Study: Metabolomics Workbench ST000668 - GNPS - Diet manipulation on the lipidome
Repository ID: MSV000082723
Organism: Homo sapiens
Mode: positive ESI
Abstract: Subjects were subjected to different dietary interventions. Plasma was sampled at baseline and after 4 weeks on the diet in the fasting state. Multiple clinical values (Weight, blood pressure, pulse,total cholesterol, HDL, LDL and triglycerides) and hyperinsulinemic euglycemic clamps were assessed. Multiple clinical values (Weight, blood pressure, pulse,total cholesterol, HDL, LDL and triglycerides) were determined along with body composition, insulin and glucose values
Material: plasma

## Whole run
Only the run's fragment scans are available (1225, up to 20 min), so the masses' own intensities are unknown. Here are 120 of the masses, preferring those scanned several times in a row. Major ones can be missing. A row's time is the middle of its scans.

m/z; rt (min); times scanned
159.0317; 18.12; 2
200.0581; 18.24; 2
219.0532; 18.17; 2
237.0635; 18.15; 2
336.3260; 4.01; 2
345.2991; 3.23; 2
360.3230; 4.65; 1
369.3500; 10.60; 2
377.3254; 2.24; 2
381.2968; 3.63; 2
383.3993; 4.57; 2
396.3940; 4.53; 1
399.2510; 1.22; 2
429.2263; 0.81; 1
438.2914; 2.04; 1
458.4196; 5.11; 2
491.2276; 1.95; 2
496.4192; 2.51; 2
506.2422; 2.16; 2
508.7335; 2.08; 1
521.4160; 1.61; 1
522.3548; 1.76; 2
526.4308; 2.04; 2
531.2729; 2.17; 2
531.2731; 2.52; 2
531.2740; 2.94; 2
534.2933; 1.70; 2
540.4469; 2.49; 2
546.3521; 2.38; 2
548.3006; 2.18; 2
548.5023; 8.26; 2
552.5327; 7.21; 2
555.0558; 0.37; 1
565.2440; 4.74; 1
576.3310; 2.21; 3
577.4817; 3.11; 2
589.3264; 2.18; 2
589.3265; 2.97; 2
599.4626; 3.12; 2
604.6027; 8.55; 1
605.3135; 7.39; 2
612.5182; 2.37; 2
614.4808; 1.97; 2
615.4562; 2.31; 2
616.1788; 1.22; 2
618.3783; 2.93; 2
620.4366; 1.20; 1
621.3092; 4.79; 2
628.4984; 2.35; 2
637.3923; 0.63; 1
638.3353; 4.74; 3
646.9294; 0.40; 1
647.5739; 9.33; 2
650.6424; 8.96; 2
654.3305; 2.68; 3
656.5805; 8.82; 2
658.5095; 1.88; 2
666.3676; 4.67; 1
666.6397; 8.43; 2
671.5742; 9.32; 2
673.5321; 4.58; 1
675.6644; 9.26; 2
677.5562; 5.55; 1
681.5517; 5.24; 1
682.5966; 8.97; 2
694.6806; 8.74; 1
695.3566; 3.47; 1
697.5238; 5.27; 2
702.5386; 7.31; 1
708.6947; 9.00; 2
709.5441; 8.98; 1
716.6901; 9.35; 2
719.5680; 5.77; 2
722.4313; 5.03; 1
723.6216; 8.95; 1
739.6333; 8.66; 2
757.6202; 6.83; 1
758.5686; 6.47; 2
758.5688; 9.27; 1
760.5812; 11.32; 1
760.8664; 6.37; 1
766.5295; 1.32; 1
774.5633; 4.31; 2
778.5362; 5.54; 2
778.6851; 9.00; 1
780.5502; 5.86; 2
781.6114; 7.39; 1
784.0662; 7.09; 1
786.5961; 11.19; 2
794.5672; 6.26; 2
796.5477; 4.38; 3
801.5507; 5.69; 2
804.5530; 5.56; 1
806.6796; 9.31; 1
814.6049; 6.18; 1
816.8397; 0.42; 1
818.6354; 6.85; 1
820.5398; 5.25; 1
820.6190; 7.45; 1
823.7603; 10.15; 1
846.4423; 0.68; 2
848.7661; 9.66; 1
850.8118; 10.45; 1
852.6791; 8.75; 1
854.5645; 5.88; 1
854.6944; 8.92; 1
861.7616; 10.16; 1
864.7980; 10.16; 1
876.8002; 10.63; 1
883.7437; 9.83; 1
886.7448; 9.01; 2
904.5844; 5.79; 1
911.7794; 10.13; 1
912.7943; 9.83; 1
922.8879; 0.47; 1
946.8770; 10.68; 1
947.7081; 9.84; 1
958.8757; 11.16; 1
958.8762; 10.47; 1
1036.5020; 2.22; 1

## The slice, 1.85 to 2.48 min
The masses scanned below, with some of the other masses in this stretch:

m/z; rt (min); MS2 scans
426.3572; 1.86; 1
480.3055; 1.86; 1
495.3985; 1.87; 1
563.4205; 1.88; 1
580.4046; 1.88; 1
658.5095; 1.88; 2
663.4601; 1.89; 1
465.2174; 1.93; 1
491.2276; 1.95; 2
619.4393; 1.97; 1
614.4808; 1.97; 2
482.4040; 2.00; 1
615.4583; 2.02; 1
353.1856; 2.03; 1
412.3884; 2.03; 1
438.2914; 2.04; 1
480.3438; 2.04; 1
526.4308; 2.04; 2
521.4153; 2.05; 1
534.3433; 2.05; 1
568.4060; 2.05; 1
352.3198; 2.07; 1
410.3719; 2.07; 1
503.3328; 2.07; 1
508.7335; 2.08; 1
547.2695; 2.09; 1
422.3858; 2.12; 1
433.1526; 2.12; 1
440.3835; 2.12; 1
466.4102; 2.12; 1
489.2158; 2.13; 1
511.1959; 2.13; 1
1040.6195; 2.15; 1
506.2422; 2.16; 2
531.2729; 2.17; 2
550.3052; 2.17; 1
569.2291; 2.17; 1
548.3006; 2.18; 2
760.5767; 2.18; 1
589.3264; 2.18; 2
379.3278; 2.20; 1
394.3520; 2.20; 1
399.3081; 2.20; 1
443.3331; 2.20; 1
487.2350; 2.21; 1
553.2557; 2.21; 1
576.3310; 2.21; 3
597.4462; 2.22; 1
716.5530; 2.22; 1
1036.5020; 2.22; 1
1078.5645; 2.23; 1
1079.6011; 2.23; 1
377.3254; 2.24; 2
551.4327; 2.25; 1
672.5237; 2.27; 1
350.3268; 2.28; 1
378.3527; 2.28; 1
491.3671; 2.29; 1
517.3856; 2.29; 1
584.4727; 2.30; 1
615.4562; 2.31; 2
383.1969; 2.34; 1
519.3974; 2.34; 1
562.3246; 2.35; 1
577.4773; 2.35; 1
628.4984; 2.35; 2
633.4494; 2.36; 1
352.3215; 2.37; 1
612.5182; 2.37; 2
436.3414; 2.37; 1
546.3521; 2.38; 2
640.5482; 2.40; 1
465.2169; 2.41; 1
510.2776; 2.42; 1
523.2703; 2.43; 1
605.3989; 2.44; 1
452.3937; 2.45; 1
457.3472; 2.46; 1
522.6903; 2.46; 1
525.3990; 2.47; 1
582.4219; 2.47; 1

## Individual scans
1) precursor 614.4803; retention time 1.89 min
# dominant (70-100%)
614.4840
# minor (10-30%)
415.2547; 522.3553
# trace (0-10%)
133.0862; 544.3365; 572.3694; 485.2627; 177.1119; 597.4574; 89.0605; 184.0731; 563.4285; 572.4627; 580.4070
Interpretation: Tentative composition C31H68NO10+. Estimated probability 0.58.
Possible structures for C31H64O10 [M+NH4]+ (probability): CCCCCCCCCCCC(C)OCCOCCOCCOCCOCCOCCOCCOCCOCCO (in silico) (7%) | CCCCCCCCCCCCCOCCOCCOCCOCCOCCOCCOCCOCCOCCO (6%) | CCCCCCCC(CCCCC)OCCOCCOCCOCCOCCOCCOCCOCCOCCO (4%) | other (83%)
Assigned peaks: 614.4840: C31H68NO10+ (precursor) | 597.4574: C31H65O10+ | 415.2547: C18H39O10+ | 177.1119: C8H17O4+ | 133.0862: C6H13O3+ | 89.0605: C4H9O2+

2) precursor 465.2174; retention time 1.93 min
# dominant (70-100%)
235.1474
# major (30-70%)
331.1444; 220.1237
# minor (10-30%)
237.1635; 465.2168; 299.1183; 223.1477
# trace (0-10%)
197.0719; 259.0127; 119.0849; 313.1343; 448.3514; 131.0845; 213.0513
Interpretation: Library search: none. Ranked ion formulas (unconfirmed): C28H34O4P+, score 0.69. The first would be C28H33O4P as [M+H]+. If C28H34O4P+: fragment formulas: 331.1444 C19H24O3P+, 237.1635 C18H21+, 235.1474 C18H19+, 223.1477 C17H19+, 131.0845 C10H11+, 119.0849 C9H11+.

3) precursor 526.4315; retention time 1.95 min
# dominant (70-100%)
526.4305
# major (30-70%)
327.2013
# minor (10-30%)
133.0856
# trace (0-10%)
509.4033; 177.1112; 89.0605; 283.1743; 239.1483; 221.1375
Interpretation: Likely formula C27H56O8 ([M+NH4]+, ion C27H60NO8+). Estimated probability 0.92.
Assigned peaks: 526.4305: C27H60NO8+ (precursor) | 509.4033: C27H57O8+ | 327.2013: C14H31O8+

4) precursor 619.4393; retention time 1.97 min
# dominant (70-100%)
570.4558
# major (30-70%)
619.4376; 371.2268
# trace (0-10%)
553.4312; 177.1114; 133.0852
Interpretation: Tentative composition C31H64NaO10+. Another ion of the same compound would help confirm this. Some main peaks are unassigned, so the spectrum may be mixed.

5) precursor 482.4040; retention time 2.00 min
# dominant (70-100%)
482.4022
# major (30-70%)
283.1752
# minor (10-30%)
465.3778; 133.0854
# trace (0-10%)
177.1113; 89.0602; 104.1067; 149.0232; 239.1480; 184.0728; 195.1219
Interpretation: Likely formula C25H52O7 ([M+NH4]+, ion C25H56NO7+). Estimated probability 0.94.
Possible structures for C25H52O7 [M+NH4]+ (probability): CCCCCCCCCCCCCOCCOCCOCCOCCOCCOCCO (22%) | CCCCCCCCCCCC(C)OCCOCCOCCOCCOCCOCCO (in silico) (10%) | other (68%)
Assigned peaks: 482.4022: C25H56NO7+ (precursor) | 465.3778: C25H53O7+ | 283.1752: C12H27O7+

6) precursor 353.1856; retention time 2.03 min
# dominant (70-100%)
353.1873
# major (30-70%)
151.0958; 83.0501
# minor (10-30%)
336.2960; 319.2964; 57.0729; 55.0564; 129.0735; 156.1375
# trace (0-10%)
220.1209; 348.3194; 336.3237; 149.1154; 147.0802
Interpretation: Tentative composition C21H25N2O3+. This scan alone may not settle the call.

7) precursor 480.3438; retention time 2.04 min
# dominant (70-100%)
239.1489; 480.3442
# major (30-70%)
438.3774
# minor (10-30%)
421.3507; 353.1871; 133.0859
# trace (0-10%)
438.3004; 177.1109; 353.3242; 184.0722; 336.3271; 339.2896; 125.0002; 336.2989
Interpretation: Composition C24H51NO6P+; not identified further.

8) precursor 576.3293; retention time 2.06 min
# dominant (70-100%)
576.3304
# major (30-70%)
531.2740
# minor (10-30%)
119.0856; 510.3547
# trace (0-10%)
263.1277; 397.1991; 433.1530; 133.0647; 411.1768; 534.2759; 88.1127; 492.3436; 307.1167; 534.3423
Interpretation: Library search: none. Formula: undetermined. Neutral losses: C2H7N to 531.2740. Low-mass fragments fit 119.0856 C9H11+.

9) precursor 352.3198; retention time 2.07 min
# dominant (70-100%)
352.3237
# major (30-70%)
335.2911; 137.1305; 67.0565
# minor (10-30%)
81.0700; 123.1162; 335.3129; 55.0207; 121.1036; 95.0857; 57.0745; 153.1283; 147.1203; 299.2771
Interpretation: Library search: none. Formula: undetermined. Low-mass fragments fit 153.1283 C10H17O+, 123.1162 C9H15+, 95.0857 C7H11+, 81.0700 C6H9+.

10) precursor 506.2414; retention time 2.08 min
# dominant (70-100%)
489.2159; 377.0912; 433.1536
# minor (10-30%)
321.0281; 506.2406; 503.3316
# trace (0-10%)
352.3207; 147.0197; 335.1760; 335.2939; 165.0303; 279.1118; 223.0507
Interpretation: Likely formula C23H38O7P2 ([M+NH4]+, ion C23H42NO7P2+). Estimated probability 0.81.
Possible structures for C23H38O7P2 [M+NH4]+ (probability): CC(C)(C)c1cc(C(C)(C)C)c(OP2OCC3(CO2)COP(=O)(O)OC3)c(C(C)(C)C)c1 (in silico) (18%) | other (82%)
Assigned peaks: 506.2406: C23H42NO7P2+ (precursor) | 489.2159: C23H39O7P2+ | 433.1536: C19H31O7P2+ | 377.0912: C15H23O7P2+ | 352.3207: C22H42NO2+ | 335.2939: C22H39O2+ | 321.0281: C11H15O7P2+ | 147.0197: C5H8O3P+

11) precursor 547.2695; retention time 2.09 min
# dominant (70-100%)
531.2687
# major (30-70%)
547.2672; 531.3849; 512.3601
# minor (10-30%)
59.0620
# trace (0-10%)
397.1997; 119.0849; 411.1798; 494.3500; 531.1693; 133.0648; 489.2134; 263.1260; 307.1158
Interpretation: Tentative composition C25H45N2O7P2+. Another ion of the same compound would help confirm this. Some main peaks are unassigned, so the spectrum may be mixed.

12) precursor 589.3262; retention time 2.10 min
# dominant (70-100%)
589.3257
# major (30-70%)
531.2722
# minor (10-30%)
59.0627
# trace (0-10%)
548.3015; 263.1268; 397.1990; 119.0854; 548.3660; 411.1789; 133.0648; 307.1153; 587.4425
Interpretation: Tentative composition C35H45N2O6+. Another ion of the same compound would help confirm this. Estimated probability 0.88.
Assigned peaks: 589.3257: C35H45N2O6+ (precursor) | 548.3015: C33H42NO6+ | 531.2722: C33H39O6+ | 411.1789: C24H27O6+ | 397.1990: C24H29O5+ | 263.1268: C15H19O4+ | 119.0854: C9H11+

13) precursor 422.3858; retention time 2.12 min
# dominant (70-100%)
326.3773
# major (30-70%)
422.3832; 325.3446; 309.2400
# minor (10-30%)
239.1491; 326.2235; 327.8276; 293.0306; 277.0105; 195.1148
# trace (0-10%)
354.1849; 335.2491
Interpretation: Tentative composition C23H52NO5+. This scan alone may not settle the call. Estimated probability 0.65.
Assigned peaks: 422.3832: C23H52NO5+ (precursor) | 326.3773: C22H48N+ | 325.3446: C22H45O+

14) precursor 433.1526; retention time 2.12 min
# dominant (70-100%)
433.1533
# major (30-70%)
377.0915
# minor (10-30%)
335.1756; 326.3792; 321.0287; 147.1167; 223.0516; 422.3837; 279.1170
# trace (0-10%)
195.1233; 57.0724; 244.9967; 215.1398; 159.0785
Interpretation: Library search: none. Formula: undetermined. Neutral losses: C4H8 to 377.0915, H3PO4 to 335.1756. Low-mass fragments fit 147.1167 C11H15+.

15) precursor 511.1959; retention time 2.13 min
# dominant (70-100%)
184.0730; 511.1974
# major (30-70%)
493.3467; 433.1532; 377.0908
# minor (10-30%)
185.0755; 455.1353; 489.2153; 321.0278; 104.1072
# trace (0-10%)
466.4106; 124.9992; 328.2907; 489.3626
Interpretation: Elutes with scan 10, and the two masses fit one molecule, C23H38O7P2, as [M+NH4]+ there and [M+Na]+ here. Without that clue: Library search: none. Formula: undetermined. Neutral losses: C4H8 to 455.1353. Low-mass fragments fit 104.1072 C5H14NO+.

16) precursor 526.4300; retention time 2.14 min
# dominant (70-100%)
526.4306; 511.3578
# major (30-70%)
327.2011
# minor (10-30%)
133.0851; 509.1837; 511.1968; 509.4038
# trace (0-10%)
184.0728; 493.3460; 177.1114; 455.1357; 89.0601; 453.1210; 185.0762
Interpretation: Likely formula C27H56O8 ([M+NH4]+, ion C27H60NO8+).

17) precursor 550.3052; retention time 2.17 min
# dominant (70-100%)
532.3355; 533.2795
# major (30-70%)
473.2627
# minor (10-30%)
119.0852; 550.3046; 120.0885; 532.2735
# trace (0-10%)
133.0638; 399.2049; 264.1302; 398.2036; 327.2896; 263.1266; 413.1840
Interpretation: Tentative composition C33H42NO6+. What was isolated is the M+2 isotope of that ion.

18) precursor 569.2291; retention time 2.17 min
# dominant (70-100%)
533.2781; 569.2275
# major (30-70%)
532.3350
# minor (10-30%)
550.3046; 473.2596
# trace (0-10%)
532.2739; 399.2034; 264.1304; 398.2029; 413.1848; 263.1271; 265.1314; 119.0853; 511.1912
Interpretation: Tentative composition C33H38KO6+. Another ion of the same compound would help confirm this. Some main peaks are unassigned, so the spectrum may be mixed.

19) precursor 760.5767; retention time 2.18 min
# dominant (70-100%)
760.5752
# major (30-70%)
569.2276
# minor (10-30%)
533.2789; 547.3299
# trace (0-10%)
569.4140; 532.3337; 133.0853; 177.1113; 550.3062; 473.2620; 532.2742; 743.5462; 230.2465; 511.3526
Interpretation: Tentative composition C38H82NO13+. This spectrum alone may not be enough to confirm it.

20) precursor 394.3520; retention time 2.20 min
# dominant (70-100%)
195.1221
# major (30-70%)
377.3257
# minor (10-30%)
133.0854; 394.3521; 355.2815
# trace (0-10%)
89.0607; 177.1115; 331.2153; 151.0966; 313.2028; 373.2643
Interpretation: Likely formula C21H44O5 ([M+NH4]+, ion C21H48NO5+). Estimated probability 0.94. Class: Organooxygen compounds.
Possible structures for C21H44O5 [M+NH4]+ (probability): 2-[2-[2-(2-tridecoxyethoxy)ethoxy]ethoxy]ethanol, CCCCCCCCCCCCCOCCOCCOCCOCCO (26%) | 2-[2-[2-[2-(11-methyldodecoxy)ethoxy]ethoxy]ethoxy]ethanol, CC(C)CCCCCCCCCCOCCOCCOCCOCCO (3%) | other (71%)
Assigned peaks: 394.3521: C21H48NO5+ (precursor) | 377.3257: C21H45O5+ | 195.1221: C8H19O5+ | 151.0966: C6H15O4+

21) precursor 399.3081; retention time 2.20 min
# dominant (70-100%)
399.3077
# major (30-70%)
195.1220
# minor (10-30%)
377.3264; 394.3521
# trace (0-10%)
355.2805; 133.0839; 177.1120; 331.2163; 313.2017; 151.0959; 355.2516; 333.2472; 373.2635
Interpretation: Comes out with scan 20, and the two masses fit one molecule, C21H44O5, as [M+NH4]+ there and [M+Na]+ here. The ion is then C21H44NaO5+.
Assigned peaks: 399.3077: C21H44NaO5+ (precursor) | 355.2805: C19H40NaO4+ | 195.1220: C8H19O5+

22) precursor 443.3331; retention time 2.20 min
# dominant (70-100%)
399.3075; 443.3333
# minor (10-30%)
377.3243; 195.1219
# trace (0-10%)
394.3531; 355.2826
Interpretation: Likely formula C23H48O6 ([M+Na]+, ion C23H48NaO6+). Another ion of the same compound would help confirm this. Estimated probability 0.76.
Assigned peaks: 443.3333: C23H48NaO6+ (precursor) | 377.3243: C21H45O5+ | 195.1219: C8H19O5+

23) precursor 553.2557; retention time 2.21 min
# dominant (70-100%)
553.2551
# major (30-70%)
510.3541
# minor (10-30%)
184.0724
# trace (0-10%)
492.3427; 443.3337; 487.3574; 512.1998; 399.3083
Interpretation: Tentative composition C33H38NaO6+. Another ion of the same compound would help confirm this.

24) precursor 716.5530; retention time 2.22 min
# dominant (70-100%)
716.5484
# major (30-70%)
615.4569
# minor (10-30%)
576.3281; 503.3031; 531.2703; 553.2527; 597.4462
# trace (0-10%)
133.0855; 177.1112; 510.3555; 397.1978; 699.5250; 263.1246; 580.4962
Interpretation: Tentative composition C36H78NO12+. This scan alone may not settle the call.

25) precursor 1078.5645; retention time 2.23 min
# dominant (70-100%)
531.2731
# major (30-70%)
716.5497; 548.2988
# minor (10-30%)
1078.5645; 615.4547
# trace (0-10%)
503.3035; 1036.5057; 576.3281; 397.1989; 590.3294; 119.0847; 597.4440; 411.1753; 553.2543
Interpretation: Tentative composition C66H80NO12+. Another ion of the same compound would help confirm this. Some main peaks are unassigned, so the spectrum may be mixed.

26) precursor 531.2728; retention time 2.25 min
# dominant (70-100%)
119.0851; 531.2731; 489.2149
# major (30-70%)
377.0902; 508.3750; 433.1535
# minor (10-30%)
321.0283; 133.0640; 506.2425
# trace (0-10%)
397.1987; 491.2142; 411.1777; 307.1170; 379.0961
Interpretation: Tentative composition C33H39O6+. Another ion of the same compound would help confirm this. Some main peaks are unassigned, so the spectrum may be mixed.

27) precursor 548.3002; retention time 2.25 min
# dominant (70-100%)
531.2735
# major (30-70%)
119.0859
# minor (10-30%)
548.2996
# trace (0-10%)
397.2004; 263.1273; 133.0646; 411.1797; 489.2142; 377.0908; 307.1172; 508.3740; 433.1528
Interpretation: Likely formula C33H38O6 ([M+NH4]+, ion C33H42NO6+). Estimated probability 0.90.
Assigned peaks: 548.2996: C33H42NO6+ (precursor) | 531.2735: C33H39O6+ | 411.1797: C24H27O6+ | 397.2004: C24H29O5+ | 263.1273: C15H19O4+ | 133.0646: C9H9O+ | 119.0859: C9H11+

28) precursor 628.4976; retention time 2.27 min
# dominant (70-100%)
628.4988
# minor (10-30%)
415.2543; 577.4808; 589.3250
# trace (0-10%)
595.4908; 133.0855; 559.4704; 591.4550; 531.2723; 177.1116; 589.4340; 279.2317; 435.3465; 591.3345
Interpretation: Tentative composition C32H70NO10+.

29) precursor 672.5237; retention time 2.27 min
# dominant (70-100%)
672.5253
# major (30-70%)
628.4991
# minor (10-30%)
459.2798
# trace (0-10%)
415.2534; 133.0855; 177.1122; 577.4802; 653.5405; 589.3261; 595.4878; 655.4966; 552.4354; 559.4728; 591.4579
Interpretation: Tentative composition C34H74NO11+.

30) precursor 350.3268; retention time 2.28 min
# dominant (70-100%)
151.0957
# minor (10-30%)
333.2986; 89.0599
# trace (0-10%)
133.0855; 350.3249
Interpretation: [M+NH4]+ of C19H40O4; a weak lead is 2-[2-(2-tridecoxyethoxy)ethoxy]ethanol, CCCCCCCCCCCCCOCCOCCOCCO or something close to it. Estimated probability 0.51.
Assigned peaks: 350.3249: C19H44NO4+ (precursor) | 333.2986: C19H41O4+ | 151.0957: C6H15O4+

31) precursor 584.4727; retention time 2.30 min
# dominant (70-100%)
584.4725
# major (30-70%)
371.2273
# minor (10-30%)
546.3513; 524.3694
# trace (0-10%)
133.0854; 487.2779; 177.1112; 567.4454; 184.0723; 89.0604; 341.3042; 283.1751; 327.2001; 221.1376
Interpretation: [M+NH4]+ of C30H62O9; a weak lead is CCCCCCCCCCCCCCOCCOCCOCCOCCOCCOCCOCCOCCO or something close to it. Estimated probability 0.51.
Possible structures for C30H62O9 [M+NH4]+ (probability): CCCCCCCCCCCCCCOCCOCCOCCOCCOCCOCCOCCOCCO (42%) | CCCCCCCCCCCCC(C)OCCOCCOCCOCCOCCOCCOCCOCCO (in silico) (5%) | other (53%)
Assigned peaks: 584.4725: C30H66NO9+ (precursor) | 567.4454: C30H63O9+ | 371.2273: C16H35O9+ | 327.2001: C14H31O8+ | 283.1751: C12H27O7+ | 177.1112: C8H17O4+ | 133.0854: C6H13O3+ | 89.0604: C4H9O2+

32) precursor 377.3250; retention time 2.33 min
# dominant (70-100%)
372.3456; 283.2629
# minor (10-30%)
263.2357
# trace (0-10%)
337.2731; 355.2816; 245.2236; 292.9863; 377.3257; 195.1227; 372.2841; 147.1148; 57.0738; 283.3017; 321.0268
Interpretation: Appears at about the same time as scan 20, and together they fit one molecule, C21H44O5, as [M+NH4]+ there and [M+H]+ here. The ion is then C21H45O5+.
Possible structures for C21H44O5 [M+H]+ (probability): 2-[2-[2-(2-tridecoxyethoxy)ethoxy]ethoxy]ethanol, CCCCCCCCCCCCCOCCOCCOCCOCCO (36%) | 2-[2-[2-[2-(11-methyldodecoxy)ethoxy]ethoxy]ethoxy]ethanol, CC(C)CCCCCCCCCCOCCOCCOCCOCCO (5%) | other (59%)
Assigned peaks: 377.3257: C21H45O5+ (precursor) | 283.2629: C18H35O2+ | 263.2357: C18H31O+

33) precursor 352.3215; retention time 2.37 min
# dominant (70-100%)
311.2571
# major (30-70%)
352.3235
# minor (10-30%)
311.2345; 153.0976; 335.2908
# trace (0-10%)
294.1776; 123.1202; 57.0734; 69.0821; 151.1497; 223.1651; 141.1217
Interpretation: Tentative composition C22H42NO2+. This scan alone may not settle the call. Some main peaks are unassigned, so the spectrum may be mixed.

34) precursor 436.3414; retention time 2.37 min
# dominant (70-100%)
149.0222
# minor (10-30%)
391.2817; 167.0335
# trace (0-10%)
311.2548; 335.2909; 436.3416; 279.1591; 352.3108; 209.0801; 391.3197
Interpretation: Likely formula C26H42O4 ([M+NH4]+, ion C26H46NO4+). Estimated probability 0.84. Class: Benzene and substituted derivatives. This scan alone may not settle the call.
Assigned peaks: 436.3416: C26H46NO4+ (precursor) | 391.2817: C24H39O4+ | 167.0335: C8H7O4+ | 149.0222: C8H5O3+

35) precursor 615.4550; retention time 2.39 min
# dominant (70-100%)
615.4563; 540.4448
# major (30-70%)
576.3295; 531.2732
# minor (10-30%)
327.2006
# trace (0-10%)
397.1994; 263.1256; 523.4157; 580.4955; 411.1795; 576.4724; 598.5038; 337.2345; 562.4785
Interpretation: Tentative composition C36H64NaO6+. Another ion of the same compound would help confirm this. Some main peaks are unassigned, so the spectrum may be mixed.

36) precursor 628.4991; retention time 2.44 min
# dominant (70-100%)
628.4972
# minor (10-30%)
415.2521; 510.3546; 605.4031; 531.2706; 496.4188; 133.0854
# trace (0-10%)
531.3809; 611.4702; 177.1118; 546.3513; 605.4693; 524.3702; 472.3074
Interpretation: Likely formula C32H66O10 ([M+NH4]+, ion C32H70NO10+).

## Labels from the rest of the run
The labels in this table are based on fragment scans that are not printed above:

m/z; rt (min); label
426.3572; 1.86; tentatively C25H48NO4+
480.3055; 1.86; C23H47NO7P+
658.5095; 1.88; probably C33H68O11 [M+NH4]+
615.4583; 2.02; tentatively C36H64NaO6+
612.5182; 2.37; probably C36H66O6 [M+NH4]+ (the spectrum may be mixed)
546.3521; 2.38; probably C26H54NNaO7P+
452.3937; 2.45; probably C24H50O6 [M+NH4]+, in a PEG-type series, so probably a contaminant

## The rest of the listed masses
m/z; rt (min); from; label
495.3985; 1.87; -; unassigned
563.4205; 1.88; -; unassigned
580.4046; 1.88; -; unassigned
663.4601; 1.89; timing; probably [M+Na]+ of the molecule that gives 658.5095 (C33H68O11)
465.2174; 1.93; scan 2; unassigned
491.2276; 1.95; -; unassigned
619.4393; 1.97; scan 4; tentatively C31H64NaO10+ (the spectrum may be mixed)
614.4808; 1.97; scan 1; tentatively C31H68NO10+
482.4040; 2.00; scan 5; probably C25H52O7 [M+NH4]+
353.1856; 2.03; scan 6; tentatively C21H25N2O3+
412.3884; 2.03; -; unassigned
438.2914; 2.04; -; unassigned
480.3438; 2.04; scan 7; probably C24H51NO6P+
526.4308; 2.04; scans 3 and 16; probably C27H56O8 [M+NH4]+
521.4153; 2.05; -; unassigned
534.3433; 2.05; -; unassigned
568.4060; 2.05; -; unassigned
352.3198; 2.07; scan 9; unassigned
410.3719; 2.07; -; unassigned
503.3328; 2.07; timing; probably [M+K]+ of the molecule that gives 482.4040 (C25H52O7)
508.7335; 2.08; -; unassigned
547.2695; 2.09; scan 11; tentatively C25H45N2O7P2+ (the spectrum may be mixed)
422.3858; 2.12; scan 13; tentatively C23H52NO5+
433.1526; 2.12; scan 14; unassigned
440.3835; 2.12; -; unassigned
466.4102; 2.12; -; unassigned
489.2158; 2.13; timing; probably [M+H]+ of the molecule that gives 506.2422 (C23H38O7P2)
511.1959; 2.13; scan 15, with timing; probably [M+Na]+ of the molecule that gives 506.2422 (C23H38O7P2)
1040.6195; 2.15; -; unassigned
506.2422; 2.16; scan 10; probably C23H38O7P2 [M+NH4]+
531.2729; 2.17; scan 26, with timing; probably [M+H]+ of the molecule that gives 548.3006 (C33H38O6)
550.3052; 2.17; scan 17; perhaps an isotope peak of C33H42NO6+
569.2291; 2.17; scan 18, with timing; probably [M+K]+ of the molecule that gives 548.3006 (C33H38O6)
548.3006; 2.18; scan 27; probably C33H38O6 [M+NH4]+
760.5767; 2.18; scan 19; tentatively C38H82NO13+, in a PEG-type series, so probably a contaminant
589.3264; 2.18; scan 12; tentatively C35H45N2O6+
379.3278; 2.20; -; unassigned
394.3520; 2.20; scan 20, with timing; probably [M+NH4]+ of the molecule that gives 377.3254 (C21H44O5)
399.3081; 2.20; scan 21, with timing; probably [M+Na]+ of the molecule that gives 377.3254 (C21H44O5)
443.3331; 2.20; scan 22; probably C23H48O6 [M+Na]+
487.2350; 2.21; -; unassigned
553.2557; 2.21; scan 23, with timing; probably [M+Na]+ of the molecule that gives 548.3006 (C33H38O6)
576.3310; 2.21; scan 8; unassigned
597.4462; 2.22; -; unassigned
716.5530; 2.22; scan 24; tentatively C36H78NO12+, in a PEG-type series, so probably a contaminant
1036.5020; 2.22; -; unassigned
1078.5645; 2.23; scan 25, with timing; probably [2M+NH4]+ of the molecule that gives 548.3006 (C33H38O6)
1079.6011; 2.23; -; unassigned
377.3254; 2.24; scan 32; probably C21H44O5 [M+H]+
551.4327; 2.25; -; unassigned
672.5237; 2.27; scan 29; tentatively C34H74NO11+, in a PEG-type series, so probably a contaminant
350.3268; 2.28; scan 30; tentatively 2-[2-(2-tridecoxyethoxy)ethoxy]ethanol or an isomer, C19H40O4 [M+NH4]+, usually a lab contaminant
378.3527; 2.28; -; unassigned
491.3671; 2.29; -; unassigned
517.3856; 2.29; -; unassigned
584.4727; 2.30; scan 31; tentatively CCCCCCCCCCCCCCOCCOCCOCCOCCOCCOCCOCCOCCO or an isomer, C30H62O9 [M+NH4]+, usually a lab contaminant
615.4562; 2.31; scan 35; tentatively C36H64NaO6+ (the spectrum may be mixed)
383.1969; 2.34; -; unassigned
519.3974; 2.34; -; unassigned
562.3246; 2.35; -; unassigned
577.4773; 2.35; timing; probably [M+H-H2O]+ of the molecule that gives 612.5182 (C36H66O6)
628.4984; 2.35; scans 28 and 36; probably C32H66O10 [M+NH4]+, in a PEG-type series, so probably a contaminant
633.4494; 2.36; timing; probably [M+Na]+ of the molecule that gives 628.4984 (C32H66O10), in a PEG-type series, so probably a contaminant
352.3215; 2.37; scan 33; tentatively C22H42NO2+ (the spectrum may be mixed)
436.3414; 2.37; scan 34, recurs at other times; probably C26H42O4 [M+NH4]+ (perhaps background, or a peak's tail)
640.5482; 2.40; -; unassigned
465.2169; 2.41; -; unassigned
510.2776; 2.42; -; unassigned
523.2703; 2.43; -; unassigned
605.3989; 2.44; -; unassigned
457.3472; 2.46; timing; probably [M+Na]+ of the molecule that gives 452.3937 (C24H50O6), in a PEG-type series, so probably a contaminant
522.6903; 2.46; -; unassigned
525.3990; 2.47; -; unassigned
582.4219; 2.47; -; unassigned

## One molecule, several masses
- At 1.88 min, 2 masses probably come from one molecule, C33H68O11: 658.5095 [M+NH4]+ and 663.4601 [M+Na]+.
- At 2.00 min, 2 masses probably come from one molecule, C25H52O7: 482.4040 [M+NH4]+ and 503.3328 [M+K]+.
- At 2.16 min, 3 masses probably come from one molecule, C23H38O7P2: 506.2422 [M+NH4]+, 489.2158 [M+H]+ and 511.1959 [M+Na]+.
- At 2.18 min, 5 masses probably come from one molecule, C33H38O6: 548.3006 [M+NH4]+, 531.2729 [M+H]+, 553.2557 [M+Na]+, 569.2291 [M+K]+ and 1078.5645 [2M+NH4]+.
- At 2.24 min, 3 masses probably come from one molecule, C21H44O5: 377.3254 [M+H]+, 399.3081 [M+Na]+ and 394.3520 [M+NH4]+.
- At 2.35 min, 2 masses probably come from one molecule, C32H66O10, in a PEG-type series, so probably a contaminant: 628.4984 [M+NH4]+ and 633.4494 [M+Na]+.
- At 2.37 min, 2 masses probably come from one molecule, C36H66O6: 612.5182 [M+NH4]+ and 577.4773 [M+H-H2O]+.
- At 2.45 min, 2 masses probably come from one molecule, C24H50O6, in a PEG-type series, so probably a contaminant: 452.3937 [M+NH4]+ and 457.3472 [M+Na]+.